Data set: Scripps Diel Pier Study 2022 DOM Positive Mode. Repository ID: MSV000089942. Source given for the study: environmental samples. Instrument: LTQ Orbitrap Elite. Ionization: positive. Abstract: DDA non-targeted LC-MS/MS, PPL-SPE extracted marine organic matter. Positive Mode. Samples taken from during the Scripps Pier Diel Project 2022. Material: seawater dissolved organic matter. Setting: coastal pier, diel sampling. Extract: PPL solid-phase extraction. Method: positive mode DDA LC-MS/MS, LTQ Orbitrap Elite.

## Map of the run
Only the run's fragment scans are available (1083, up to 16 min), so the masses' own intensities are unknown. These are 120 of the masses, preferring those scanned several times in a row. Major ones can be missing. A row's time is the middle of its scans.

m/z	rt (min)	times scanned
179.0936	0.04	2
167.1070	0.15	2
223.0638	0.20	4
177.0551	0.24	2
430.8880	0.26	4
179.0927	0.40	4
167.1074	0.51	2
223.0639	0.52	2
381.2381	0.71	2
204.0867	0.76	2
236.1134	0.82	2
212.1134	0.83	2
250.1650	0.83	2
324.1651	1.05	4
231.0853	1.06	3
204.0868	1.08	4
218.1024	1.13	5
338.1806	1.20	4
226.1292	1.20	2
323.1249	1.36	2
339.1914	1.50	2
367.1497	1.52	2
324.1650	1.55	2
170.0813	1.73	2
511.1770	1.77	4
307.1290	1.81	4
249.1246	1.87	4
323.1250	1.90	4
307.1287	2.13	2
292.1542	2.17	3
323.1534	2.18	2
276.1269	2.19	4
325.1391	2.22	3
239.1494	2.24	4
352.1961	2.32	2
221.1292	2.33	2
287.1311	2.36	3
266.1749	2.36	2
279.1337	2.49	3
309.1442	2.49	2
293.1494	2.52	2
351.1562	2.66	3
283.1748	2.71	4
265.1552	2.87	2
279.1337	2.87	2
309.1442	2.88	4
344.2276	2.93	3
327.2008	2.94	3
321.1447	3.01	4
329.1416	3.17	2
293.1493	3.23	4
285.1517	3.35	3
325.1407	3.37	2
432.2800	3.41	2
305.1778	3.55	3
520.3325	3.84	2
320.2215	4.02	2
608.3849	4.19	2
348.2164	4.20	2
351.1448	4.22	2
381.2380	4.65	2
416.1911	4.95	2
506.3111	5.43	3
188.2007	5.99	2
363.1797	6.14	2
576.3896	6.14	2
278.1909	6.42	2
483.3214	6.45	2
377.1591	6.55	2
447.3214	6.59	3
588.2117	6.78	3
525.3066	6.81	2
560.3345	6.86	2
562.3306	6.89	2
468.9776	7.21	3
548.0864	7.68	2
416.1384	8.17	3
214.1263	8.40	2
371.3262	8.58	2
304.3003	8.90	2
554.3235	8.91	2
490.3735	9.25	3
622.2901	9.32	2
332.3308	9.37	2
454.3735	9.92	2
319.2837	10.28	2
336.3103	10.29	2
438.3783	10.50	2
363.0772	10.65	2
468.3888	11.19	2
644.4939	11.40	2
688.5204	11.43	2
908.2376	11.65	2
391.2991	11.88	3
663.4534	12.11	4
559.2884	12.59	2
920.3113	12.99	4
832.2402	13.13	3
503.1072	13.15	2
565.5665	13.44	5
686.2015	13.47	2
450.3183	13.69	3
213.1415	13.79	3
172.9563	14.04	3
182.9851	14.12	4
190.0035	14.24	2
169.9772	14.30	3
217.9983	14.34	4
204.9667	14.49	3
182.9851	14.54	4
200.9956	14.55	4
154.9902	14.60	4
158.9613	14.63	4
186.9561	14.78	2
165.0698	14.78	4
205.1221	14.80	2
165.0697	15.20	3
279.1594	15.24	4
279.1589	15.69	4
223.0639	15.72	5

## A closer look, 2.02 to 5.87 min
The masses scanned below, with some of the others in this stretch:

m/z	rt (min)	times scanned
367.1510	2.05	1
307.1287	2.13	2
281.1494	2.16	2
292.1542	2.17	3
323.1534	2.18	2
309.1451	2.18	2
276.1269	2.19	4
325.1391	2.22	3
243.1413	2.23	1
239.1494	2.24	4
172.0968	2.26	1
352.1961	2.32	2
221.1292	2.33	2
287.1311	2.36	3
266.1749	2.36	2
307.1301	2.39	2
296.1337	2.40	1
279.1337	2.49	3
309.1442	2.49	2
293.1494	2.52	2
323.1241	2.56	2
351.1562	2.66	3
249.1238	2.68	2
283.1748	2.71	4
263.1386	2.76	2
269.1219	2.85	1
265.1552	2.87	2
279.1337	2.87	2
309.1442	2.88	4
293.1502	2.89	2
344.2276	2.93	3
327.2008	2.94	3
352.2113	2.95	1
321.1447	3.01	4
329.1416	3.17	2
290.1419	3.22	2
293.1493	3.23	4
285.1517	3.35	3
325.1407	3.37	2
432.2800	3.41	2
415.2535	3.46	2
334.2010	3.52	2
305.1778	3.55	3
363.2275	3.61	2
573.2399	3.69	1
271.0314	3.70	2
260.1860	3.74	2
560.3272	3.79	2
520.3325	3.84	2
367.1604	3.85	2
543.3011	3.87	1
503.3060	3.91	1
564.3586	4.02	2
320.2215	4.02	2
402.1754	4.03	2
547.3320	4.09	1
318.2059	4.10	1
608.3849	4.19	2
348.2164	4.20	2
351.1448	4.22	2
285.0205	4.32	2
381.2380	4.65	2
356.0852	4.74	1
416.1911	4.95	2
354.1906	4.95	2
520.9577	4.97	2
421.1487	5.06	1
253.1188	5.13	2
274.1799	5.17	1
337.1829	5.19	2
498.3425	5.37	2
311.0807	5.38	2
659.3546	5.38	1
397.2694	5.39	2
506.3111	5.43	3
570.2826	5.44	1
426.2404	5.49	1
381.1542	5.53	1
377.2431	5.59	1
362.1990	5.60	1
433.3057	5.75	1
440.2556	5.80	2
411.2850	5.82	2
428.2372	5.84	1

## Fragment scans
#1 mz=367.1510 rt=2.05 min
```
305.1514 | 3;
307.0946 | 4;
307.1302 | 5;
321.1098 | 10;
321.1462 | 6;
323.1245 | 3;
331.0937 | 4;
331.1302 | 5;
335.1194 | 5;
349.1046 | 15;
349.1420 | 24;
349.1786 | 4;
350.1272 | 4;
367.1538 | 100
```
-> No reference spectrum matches. Formula: undetermined.

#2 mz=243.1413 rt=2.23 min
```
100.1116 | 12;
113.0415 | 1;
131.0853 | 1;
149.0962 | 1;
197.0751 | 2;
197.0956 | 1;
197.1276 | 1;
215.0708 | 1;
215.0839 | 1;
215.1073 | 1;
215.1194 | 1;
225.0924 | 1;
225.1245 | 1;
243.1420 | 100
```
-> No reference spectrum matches. Formula: undetermined.

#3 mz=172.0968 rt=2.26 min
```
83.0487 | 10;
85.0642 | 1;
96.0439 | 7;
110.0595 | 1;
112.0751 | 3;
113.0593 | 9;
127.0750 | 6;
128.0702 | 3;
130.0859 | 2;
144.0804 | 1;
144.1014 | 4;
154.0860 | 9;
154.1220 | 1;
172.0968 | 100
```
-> Tentative composition C8H14NO3+. The call may need more than this one scan. Estimated probability 0.83.
Assigned peaks: 172.0968 = precursor; 154.0860 = C8H12NO2+ loss of H2O; 144.1014 = C7H14NO2+ loss of CO; 130.0859 = C6H12NO2+ loss of C2H2O; 128.0702 = C6H10NO2+ loss of C2H4O; 127.0750 = C7H11O2+ loss of CH3NO; 113.0593 = C6H9O2+ loss of C2H5NO; 112.0751 = C6H10NO+ loss of C2H4O2; 110.0595 = C6H8NO+ loss of C2H6O2; 96.0439 = C5H6NO+ loss of C3H8O2; 85.0642 = C5H9O+ loss of C3H5NO2; 83.0487 = C5H7O+ loss of C3H7NO2

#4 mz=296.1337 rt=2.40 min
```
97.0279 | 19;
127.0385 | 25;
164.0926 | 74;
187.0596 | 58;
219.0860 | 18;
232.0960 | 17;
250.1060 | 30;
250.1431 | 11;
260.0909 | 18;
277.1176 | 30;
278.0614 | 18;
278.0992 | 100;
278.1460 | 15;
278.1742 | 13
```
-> Composition C11H22NO8+; not identified further. A better scan would help confirm this.

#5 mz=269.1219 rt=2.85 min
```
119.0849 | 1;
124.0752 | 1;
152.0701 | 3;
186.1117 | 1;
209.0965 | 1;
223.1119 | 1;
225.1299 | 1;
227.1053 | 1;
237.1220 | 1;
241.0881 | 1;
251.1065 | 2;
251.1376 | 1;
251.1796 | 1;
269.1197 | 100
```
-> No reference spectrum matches. Formula: undetermined. Small ions: 152.0701 C8H10NO2+, 119.0849 C9H11+.

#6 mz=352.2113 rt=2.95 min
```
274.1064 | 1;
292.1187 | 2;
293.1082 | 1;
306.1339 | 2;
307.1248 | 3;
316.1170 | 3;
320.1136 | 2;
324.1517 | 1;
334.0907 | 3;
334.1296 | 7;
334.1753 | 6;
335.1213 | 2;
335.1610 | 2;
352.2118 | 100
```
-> Tentative composition C19H30NO5+.

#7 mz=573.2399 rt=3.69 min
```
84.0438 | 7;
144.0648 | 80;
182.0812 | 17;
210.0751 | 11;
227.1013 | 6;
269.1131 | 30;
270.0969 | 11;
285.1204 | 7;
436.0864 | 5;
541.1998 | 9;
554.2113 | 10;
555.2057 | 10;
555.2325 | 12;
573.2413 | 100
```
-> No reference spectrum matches. Formula: undetermined. Small ions: 144.0648 C6H10NO3+, 84.0438 C4H6NO+.

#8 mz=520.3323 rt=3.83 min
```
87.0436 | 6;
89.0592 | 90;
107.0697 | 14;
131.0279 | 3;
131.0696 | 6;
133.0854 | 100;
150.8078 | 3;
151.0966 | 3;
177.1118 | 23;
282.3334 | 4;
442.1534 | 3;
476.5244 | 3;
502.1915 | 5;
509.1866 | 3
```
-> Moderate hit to undecaethylene glycol, OCCOCCOCCOCCOCCOCCOCCOCCOCCOCCOCCO; C22H46O12 as [M+NH4]+. The formula is firmer than the structure. Belongs to Organic oxygen compounds / Organooxygen compounds.
Assigned peaks: 177.1118 = C8H17O4+; 133.0854 = C6H13O3+; 131.0696 = C6H11O3+; 89.0592 = C4H9O2+; 87.0436 = C4H7O2+

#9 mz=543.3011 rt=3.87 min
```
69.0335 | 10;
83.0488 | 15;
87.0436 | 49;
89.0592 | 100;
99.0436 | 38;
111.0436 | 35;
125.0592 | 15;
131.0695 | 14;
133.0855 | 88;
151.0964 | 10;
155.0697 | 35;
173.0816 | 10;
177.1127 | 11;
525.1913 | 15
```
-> Ion C24H47O13+, likely [M+H]+ of C24H46O13; structure open. Estimated probability 0.90.
Candidates for C24H46O13 [M+H]+, with the chance of each: OCCOCCOCCOCCOCCOC1COC2C(OCCOCCOCCOCCO)COC12 (in silico) 9%; O=C(O)CCCCC(=O)OCCOCCOCCOCCOCCOCCOCCOCCOCCO 4%; not listed 87%
Assigned peaks: 155.0697 = C8H11O3+; 151.0964 = C6H15O4+; 133.0855 = C6H13O3+; 131.0695 = C6H11O3+; 125.0592 = C7H9O2+; 111.0436 = C6H7O2+; 99.0436 = C5H7O2+; 89.0592 = C4H9O2+; 87.0436 = C4H7O2+; 83.0488 = C5H7O+; 69.0335 = C4H5O+

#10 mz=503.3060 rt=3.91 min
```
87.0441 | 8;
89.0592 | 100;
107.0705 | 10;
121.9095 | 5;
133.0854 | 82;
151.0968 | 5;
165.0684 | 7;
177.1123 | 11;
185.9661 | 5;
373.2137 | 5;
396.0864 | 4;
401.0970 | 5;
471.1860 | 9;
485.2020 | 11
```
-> Elutes with scan 8, and the two masses fit one molecule, C22H46O12, as [M+NH4]+ there and [M+H]+ here. [M+H]+ of C22H46O12: undecaethylene glycol, OCCOCCOCCOCCOCCOCCOCCOCCOCCOCCOCCO. Estimated probability 0.93. Class: Organooxygen compounds. A better scan would help confirm this.
Candidates for C22H46O12 [M+H]+, with the chance of each: undecaethylene glycol, OCCOCCOCCOCCOCCOCCOCCOCCOCCOCCOCCO 93%; not listed 7%
Assigned peaks: 177.1123 = C8H17O4+ (*CCOCCOCCOCCO); 165.0684 = C13H9+; 151.0968 = C6H15O4+ (*OCCOCCOCCO); 133.0854 = C6H13O3+ (*CCOCCOCCO); 107.0705 = C4H11O3+ (*OCCOCCO); 89.0592 = C4H9O2+ (*CCOCCO); 87.0441 = C4H7O2+

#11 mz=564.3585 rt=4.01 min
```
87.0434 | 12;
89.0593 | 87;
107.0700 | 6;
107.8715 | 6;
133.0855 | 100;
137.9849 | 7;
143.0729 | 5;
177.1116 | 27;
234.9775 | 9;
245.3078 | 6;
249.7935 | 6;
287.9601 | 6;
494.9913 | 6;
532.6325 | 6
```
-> [M+NH4]+ of C24H50O13: dodecaethylene glycol, OCCOCCOCCOCCOCCOCCOCCOCCOCCOCCOCCOCCO. Estimated probability 0.94. Class: Organooxygen compounds.
Candidates for C24H50O13 [M+NH4]+, with the chance of each: dodecaethylene glycol, OCCOCCOCCOCCOCCOCCOCCOCCOCCOCCOCCOCCO 94%; not listed 6%
Assigned peaks: 177.1116 = C8H17O4+ (*CCOCCOCCOCCO); 133.0855 = C6H13O3+ (*CCOCCOCCO); 107.0700 = C4H11O3+ (*OCCOCCO); 89.0593 = C4H9O2+ (*CCOCCO); 87.0434 = C4H7O2+

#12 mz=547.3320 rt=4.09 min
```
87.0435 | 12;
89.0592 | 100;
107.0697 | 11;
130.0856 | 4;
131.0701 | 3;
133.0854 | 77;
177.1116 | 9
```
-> Appears at about the same time as scan 11, and together they fit one molecule, C24H50O13, as [M+NH4]+ there and [M+H]+ here. Likely dodecaethylene glycol, OCCOCCOCCOCCOCCOCCOCCOCCOCCOCCOCCOCCO (C24H50O13, [M+H]+). Estimated probability 0.84. Class: Organooxygen compounds.
Candidates for C24H50O13 [M+H]+, with the chance of each: dodecaethylene glycol, OCCOCCOCCOCCOCCOCCOCCOCCOCCOCCOCCOCCO 84%; not listed 16%
Assigned peaks: 177.1116 = C8H17O4+ (*CCOCCOCCOCCO); 133.0854 = C6H13O3+ (*CCOCCOCCO); 107.0697 = C4H11O3+ (*OCCOCCO); 89.0592 = C4H9O2+ (*CCOCCO); 87.0435 = C4H7O2+

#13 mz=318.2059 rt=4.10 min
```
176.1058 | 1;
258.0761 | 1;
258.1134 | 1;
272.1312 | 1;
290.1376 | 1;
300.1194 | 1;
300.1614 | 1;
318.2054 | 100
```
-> Composition C19H28NO3+; not identified further.

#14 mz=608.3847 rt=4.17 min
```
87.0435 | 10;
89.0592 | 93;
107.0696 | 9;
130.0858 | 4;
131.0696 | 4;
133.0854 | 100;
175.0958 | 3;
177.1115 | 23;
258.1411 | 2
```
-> [M+NH4]+ of C26H54O14: HO-PEG13-OH, OCCOCCOCCOCCOCCOCCOCCOCCOCCOCCOCCOCCOCCO. Estimated probability 0.96. Class: Organooxygen compounds.
Candidates for C26H54O14 [M+NH4]+, with the chance of each: HO-PEG13-OH, OCCOCCOCCOCCOCCOCCOCCOCCOCCOCCOCCOCCOCCO 96%; not listed 4%
Assigned peaks: 177.1115 = C8H17O4+ (*CCOCCOCCOCCO); 133.0854 = C6H13O3+ (*CCOCCOCCO); 131.0696 = C6H11O3+; 107.0696 = C4H11O3+ (*OCCOCCO); 89.0592 = C4H9O2+ (*CCOCCO); 87.0435 = C4H7O2+

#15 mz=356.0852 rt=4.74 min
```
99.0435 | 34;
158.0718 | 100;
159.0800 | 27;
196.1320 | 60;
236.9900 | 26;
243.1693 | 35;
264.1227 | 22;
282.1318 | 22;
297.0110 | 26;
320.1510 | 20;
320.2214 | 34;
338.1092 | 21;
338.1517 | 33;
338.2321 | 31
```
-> Tentative composition C16H23BrNO3+.

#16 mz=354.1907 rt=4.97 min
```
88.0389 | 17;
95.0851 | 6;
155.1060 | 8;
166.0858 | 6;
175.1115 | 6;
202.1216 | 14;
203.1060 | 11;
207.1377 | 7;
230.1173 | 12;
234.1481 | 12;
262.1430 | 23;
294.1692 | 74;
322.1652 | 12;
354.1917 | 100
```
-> Ion C18H28NO6+, likely [M+H]+ of C18H27NO6; structure open. Estimated probability 0.94.
Candidates for C18H27NO6 [M+H]+, with the chance of each: COC(=O)CC1C(C(C)=CC=CC(C)C(=O)OC)CNC1C(=O)OC (in silico) 14%; not listed 86%
Assigned peaks: 354.1917 = precursor; 294.1692 = C16H24NO4+ loss of C2H4O2; 262.1430 = C15H20NO3+ loss of C3H8O3; 234.1481 = C14H20NO2+; 207.1377 = C13H19O2+; 203.1060 = C13H15O2+; 202.1216 = C13H16NO+; 175.1115 = C12H15O+; 166.0858 = C9H12NO2+; 155.1060 = C9H15O2+; 95.0851 = C7H11+; 88.0389 = C3H6NO2+

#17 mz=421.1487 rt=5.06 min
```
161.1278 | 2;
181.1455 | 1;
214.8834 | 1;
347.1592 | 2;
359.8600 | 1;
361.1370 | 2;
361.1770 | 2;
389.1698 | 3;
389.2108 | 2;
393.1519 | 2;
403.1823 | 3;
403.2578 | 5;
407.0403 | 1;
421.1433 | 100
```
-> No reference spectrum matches. Formula: undetermined. Losses from the precursor: CO to 393.1519. Small ions: 161.1278 C7H17N2O2+.

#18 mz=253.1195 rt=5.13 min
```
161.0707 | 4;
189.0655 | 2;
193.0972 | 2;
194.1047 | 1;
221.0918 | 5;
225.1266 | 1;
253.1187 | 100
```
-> Ion C12H17N2O4+, likely [M+H]+ of C12H16N2O4; structure open. Estimated probability 0.96.
Candidates for C12H16N2O4 [M+H]+, with the chance of each: methyl 3-[5-(3-methoxy-3-oxopropyl)pyrazin-2-yl]propanoate, COC(=O)CCc1cnc(CCC(=O)OC)cn1 11%; not listed 89%
Assigned peaks: 253.1187 = precursor; 221.0918 = C11H13N2O3+ loss of CH4O; 194.1047 = C10H14N2O2+•; 193.0972 = C10H13N2O2+ loss of C2H4O2; 189.0655 = C10H9N2O2+; 161.0707 = C9H9N2O+ loss of C3H8O3

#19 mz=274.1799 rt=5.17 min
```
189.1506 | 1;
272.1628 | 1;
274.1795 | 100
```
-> Composition C17H24NO2+; not identified further. A better scan would help confirm this.

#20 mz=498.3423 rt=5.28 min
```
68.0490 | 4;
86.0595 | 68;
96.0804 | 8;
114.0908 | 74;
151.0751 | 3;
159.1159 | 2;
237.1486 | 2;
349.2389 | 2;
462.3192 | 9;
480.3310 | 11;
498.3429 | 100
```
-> C27H48NO7+ fits the precursor's mass; [M+H]+ of C27H47NO7. Structure not assigned.
Assigned peaks: 498.3429 = precursor; 480.3310 = C27H46NO6+ loss of H2O; 462.3192 = C27H44NO5+ loss of 2 H2O; 151.0751 = C9H11O2+; 114.0908 = C6H12NO+; 96.0804 = C6H10N+; 86.0595 = C4H8NO+; 68.0490 = C4H6N+

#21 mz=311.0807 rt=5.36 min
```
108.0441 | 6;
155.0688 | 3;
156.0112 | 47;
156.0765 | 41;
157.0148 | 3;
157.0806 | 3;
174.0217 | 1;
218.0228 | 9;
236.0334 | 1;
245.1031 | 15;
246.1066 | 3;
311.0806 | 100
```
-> Neutral formula C12H14N4O4S ([M+H]+); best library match Sulfadimethoxine, SMILES c1(S(=O)(=O)Nc2cc(OC)nc(OC)n2)ccc(N)cc1. Compound class: Benzenoids / Benzene and substituted derivatives.
Assigned peaks: 311.0806 = precursor; 245.1031 = C12H13N4O2+ loss of H2O2S; 218.0228 = C6H8N3O4S+ (*S(=O)(=O)Nc1cc(OC)nc(OC)n1); 156.0765 = C6H10N3O2+ (*Nc1cc(OC)nc(OC)n1); 156.0112 = C6H6NO2S+ (*S(=O)(=O)c1ccc(N)cc1); 108.0441 = C6H6NO+

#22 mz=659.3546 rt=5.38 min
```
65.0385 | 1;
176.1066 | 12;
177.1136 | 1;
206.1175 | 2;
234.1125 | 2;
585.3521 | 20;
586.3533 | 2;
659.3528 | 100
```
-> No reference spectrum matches. Candidate ion formulas, none certain: C36H55N2O5S2+, score 0.16. Losses from the precursor: C2H2O3 to 585.3521.

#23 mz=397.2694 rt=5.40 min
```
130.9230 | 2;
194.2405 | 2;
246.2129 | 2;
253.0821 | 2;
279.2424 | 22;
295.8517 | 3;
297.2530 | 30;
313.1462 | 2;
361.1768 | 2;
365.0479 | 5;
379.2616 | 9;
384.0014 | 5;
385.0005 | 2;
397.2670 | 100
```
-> Tentative composition C21H37N2O5+. A better scan would help confirm this. Estimated probability 0.74.
Assigned peaks: 397.2670 = precursor; 297.2530 = C17H33N2O2+; 279.2424 = C17H31N2O+

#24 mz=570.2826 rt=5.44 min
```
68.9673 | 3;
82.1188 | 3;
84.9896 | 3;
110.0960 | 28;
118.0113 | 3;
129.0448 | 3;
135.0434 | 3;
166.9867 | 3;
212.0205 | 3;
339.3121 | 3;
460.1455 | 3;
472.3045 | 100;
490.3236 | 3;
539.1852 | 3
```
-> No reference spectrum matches. Formula: undetermined. Losses from the precursor: H3PO4 to 472.3045. Small ions: 110.0960 C7H12N+.

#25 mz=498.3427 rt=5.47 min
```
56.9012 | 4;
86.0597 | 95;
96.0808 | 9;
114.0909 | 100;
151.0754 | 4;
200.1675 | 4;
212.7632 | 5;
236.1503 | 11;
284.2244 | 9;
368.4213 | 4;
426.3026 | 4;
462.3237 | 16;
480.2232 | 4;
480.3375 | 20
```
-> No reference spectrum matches. Formula: undetermined. Small ions: 114.0909 C6H12NO+, 96.0808 C6H10N+, 86.0597 C4H8NO+.

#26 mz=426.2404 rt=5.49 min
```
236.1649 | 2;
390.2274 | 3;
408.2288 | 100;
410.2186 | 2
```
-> [M+H]+ of C23H36ClNO4; best candidate, uncertain: CC(=CCC1CCCC2(CCCC2C(C)C=CC(O)C=C(Cl)CCO)N1)C(=O)O. A better scan would help confirm this. Estimated probability 0.65.
Candidates for C23H36ClNO4 [M+H]+, with the chance of each: CC(=CCC1CCCC2(CCCC2C(C)C=CC(O)C=C(Cl)CCO)N1)C(=O)O 65%; not listed 35%
Assigned peaks: 408.2288 = C23H35ClNO3+ loss of H2O

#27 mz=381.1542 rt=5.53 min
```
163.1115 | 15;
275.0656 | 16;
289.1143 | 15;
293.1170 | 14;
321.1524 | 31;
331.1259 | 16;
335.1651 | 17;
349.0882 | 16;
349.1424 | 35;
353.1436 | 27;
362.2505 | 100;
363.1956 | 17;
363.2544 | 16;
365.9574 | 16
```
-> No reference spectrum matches. Formula: undetermined. Small ions: 163.1115 C11H15O+.

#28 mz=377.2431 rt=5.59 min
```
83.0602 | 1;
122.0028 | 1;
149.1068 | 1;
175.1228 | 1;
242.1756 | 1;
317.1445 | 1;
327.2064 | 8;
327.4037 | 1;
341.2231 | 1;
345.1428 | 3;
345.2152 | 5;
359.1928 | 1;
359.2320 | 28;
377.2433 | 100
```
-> Tentative composition C21H33N2O4+. Estimated probability 0.84.
Assigned peaks: 377.2433 = precursor; 359.2320 = C21H31N2O3+ loss of H2O; 345.2152 = C20H29N2O3+ loss of CH4O; 327.2064 = C20H27N2O2+

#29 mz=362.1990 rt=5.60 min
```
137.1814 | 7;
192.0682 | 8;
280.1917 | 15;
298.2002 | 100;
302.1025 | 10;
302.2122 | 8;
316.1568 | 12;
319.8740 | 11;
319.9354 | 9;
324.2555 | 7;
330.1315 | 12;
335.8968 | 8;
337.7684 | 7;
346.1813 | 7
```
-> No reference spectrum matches. Candidate ion formulas, none certain: C17H32NO5S+, score 0.28. Losses from the precursor: C2H6O to 316.1568.

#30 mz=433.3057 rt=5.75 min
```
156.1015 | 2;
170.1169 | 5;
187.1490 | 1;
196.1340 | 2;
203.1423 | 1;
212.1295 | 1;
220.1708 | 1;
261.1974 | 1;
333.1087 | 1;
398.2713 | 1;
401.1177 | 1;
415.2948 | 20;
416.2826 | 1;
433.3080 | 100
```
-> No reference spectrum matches. Candidate ion formulas, none certain: C25H41N2O4+, score 0.94. If right, neutral C25H40N2O4, [M+H]+. If C25H41N2O4+: fragment formulas: 415.2948 C25H39N2O3+, 203.1423 C14H19O+, 170.1169 C9H16NO2+, 156.1015 C8H14NO2+. Losses from the precursor: H2O to 415.2948.

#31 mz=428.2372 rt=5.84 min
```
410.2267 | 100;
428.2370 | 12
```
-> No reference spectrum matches. Candidate ion formulas, none certain: C20H34N3O7+, score 0.12.

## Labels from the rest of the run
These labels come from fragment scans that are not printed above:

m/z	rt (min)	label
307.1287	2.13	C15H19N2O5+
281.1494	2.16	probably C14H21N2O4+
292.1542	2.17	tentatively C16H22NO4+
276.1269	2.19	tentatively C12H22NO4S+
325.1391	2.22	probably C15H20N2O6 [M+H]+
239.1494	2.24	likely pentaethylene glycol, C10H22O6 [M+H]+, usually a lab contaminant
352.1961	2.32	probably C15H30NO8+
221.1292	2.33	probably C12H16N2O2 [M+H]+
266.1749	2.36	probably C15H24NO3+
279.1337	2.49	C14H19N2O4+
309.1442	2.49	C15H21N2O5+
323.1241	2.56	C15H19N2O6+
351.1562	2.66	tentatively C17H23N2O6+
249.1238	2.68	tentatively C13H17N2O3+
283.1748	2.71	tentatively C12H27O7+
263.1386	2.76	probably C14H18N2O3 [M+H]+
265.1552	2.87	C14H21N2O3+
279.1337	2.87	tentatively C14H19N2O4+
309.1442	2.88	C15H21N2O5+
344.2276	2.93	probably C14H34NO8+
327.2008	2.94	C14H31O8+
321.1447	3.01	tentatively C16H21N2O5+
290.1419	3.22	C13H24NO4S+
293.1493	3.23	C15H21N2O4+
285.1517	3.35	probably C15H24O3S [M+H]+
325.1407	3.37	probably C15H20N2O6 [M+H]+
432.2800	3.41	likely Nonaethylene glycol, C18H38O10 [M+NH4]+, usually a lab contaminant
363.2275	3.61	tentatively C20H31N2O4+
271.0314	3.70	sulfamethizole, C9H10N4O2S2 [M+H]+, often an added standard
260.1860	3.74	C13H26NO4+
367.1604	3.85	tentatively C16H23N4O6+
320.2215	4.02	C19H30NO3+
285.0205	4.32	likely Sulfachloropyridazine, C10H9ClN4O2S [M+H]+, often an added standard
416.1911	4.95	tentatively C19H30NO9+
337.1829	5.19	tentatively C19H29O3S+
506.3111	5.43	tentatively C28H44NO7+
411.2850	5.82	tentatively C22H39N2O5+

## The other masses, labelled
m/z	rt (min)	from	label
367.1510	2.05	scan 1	unknown
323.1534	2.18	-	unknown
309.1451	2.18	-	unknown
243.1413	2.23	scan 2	unknown
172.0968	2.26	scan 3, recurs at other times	tentatively C8H14NO3+ (perhaps background, or a peak's tail)
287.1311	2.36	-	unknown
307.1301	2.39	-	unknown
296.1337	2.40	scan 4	probably C11H22NO8+
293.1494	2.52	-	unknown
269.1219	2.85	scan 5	unknown
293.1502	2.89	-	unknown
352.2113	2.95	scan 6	tentatively C19H30NO5+
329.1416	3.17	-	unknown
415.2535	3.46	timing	probably [M+H]+ of the molecule that gives 432.2800 (likely Nonaethylene glycol), usually a lab contaminant
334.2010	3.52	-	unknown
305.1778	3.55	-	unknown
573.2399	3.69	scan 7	unknown
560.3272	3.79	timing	probably [M+NH4]+ of the molecule that gives 543.3011 (C24H46O13)
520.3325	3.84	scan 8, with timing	probably [M+NH4]+ of the molecule that gives 503.3060 (likely undecaethylene glycol), usually a lab contaminant
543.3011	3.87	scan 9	probably C24H46O13 [M+H]+
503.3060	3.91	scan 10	likely undecaethylene glycol, C22H46O12 [M+H]+, usually a lab contaminant
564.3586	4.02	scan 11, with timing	probably [M+NH4]+ of the molecule that gives 547.3320 (likely dodecaethylene glycol), usually a lab contaminant
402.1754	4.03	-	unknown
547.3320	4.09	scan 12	likely dodecaethylene glycol, C24H50O13 [M+H]+, usually a lab contaminant
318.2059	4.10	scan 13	probably C19H28NO3+
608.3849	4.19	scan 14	HO-PEG13-OH, C26H54O14 [M+NH4]+, usually a lab contaminant
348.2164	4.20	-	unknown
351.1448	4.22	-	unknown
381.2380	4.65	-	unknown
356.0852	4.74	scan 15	tentatively C16H23BrNO3+
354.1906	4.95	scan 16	probably C18H27NO6 [M+H]+
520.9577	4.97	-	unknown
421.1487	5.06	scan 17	unknown
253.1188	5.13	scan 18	probably C12H16N2O4 [M+H]+
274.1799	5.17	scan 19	probably C17H24NO2+
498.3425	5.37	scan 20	probably C27H47NO7 [M+H]+
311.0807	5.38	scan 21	putatively Sulfadimethoxine, C12H14N4O4S [M+H]+, often an added standard
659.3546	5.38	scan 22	unknown
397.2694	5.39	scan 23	tentatively C21H37N2O5+
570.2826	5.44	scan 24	unknown
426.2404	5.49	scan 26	tentatively CC(=CCC1CCCC2(CCCC2C(C)C=CC(O)C=C(Cl)CCO)N1)C(=O)O, C23H36ClNO4 [M+H]+
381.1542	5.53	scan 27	unknown
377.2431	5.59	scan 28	tentatively C21H33N2O4+
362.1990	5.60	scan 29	unknown
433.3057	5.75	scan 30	unknown
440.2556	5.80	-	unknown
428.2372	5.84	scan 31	unknown

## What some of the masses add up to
- At 3.41 min, 2 masses probably come from one molecule, likely Nonaethylene glycol (C18H38O10), usually a lab contaminant: 432.2800 [M+NH4]+ and 415.2535 [M+H]+.
- At 3.87 min, 2 masses probably come from one molecule, C24H46O13: 543.3011 [M+H]+ and 560.3272 [M+NH4]+.
- At 3.91 min, 2 masses probably come from one molecule, likely undecaethylene glycol (C22H46O12), usually a lab contaminant: 503.3060 [M+H]+ and 520.3325 [M+NH4]+.
- At 4.09 min, 2 masses probably come from one molecule, likely dodecaethylene glycol (C24H50O13), usually a lab contaminant: 547.3320 [M+H]+ and 564.3586 [M+NH4]+.